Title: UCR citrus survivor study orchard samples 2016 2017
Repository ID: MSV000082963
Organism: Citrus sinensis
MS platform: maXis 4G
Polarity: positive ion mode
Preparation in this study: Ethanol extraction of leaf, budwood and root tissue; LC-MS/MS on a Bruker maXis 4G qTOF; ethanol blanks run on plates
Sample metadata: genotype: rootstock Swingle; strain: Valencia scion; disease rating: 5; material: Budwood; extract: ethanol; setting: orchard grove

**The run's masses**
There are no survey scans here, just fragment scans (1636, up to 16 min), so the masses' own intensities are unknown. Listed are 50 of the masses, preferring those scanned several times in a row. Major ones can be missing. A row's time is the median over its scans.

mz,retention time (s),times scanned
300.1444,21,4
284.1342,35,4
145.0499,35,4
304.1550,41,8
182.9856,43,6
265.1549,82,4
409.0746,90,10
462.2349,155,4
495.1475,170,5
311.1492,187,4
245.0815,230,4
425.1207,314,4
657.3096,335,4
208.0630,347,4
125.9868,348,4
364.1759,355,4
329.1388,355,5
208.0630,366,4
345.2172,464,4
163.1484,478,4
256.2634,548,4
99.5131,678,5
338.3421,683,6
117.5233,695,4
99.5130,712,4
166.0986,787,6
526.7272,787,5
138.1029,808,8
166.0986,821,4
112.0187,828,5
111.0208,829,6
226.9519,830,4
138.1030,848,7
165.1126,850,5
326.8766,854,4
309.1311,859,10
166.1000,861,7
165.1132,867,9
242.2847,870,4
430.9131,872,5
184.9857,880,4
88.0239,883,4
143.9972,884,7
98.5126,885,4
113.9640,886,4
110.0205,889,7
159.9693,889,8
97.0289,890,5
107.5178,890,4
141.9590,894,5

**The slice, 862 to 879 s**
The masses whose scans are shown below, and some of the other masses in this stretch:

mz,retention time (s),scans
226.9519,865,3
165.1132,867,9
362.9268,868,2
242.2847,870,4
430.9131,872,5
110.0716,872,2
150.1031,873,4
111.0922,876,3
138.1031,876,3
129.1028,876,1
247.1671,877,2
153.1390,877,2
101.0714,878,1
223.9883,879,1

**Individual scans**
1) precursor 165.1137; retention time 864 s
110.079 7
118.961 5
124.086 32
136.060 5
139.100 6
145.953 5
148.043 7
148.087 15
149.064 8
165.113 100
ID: Ion formula probably C8H13N4+.

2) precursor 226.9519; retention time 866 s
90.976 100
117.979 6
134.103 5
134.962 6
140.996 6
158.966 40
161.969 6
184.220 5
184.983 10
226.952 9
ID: Likely salt cluster ion. Estimated probability 0.80.

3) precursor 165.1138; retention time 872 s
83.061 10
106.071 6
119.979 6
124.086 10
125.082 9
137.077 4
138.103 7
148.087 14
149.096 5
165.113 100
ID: Ion formula probably C8H13N4+. Estimated probability 0.79.
Peaks: 83.061 = C4H7N2+ (loss of C4H6N2); 124.086 = C6H10N3+ (loss of C2H3N); 125.082 = C5H9N4+ (loss of C3H4); 138.103 = C7H12N3+ (loss of HCN); 148.087 = C8H10N3+ (loss of NH3); 165.113 = precursor

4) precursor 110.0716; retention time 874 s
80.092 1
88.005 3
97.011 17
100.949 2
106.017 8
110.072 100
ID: Ion C5H8N3+, likely [M+H]+ of C5H7N3; structure open.

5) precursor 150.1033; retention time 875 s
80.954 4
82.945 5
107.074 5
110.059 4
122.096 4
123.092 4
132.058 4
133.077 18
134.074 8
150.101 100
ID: Precursor loses NH3 to 133.077, HCN to 123.092. By mass alone: 123.092 C7H11N2+. No formula scored well. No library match.

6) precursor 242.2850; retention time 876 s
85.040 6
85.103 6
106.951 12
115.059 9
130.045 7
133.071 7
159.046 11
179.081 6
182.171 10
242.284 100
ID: The ion is C16H36N+. This scan alone may not settle the call.

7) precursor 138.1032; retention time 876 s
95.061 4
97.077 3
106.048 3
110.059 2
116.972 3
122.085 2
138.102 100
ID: Ion formula probably C7H12N3+. Estimated probability 0.85.
Peaks: 95.061 = C5H7N2+ (loss of C2H5N); 97.077 = C5H9N2+ (loss of C2H3N); 138.102 = precursor

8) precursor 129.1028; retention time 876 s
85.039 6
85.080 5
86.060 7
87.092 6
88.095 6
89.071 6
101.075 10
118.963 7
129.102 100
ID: Ion C6H13N2O+, likely [M+H]+ of C6H12N2O; structure open.

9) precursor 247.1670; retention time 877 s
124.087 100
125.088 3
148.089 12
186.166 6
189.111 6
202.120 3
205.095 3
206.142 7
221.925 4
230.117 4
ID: Ion formula probably C12H19N6+. This scan alone may not settle the call. Estimated probability 0.90.
Peaks: 124.087 = C6H10N3+; 148.089 = C8H10N3+ (loss of C4H9N3); 206.142 = C10H16N5+ (loss of C2H3N)

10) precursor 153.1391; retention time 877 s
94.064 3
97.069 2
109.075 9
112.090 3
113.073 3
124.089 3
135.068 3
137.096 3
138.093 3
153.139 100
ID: Ion formula probably C9H17N2+.

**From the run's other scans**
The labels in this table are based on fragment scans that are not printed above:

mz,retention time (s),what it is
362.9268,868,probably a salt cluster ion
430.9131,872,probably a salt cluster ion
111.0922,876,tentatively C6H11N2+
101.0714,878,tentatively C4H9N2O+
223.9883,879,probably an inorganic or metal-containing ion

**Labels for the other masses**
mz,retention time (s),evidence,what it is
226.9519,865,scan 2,probably a salt cluster ion
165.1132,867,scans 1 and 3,tentatively C8H13N4+
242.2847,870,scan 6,probably C16H36N+
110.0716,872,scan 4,probably C5H7N3 [M+H]+
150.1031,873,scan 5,unknown
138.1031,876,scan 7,tentatively C7H12N3+
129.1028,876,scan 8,probably C6H12N2O [M+H]+
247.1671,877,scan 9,tentatively C12H19N6+
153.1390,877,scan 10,tentatively C9H17N2+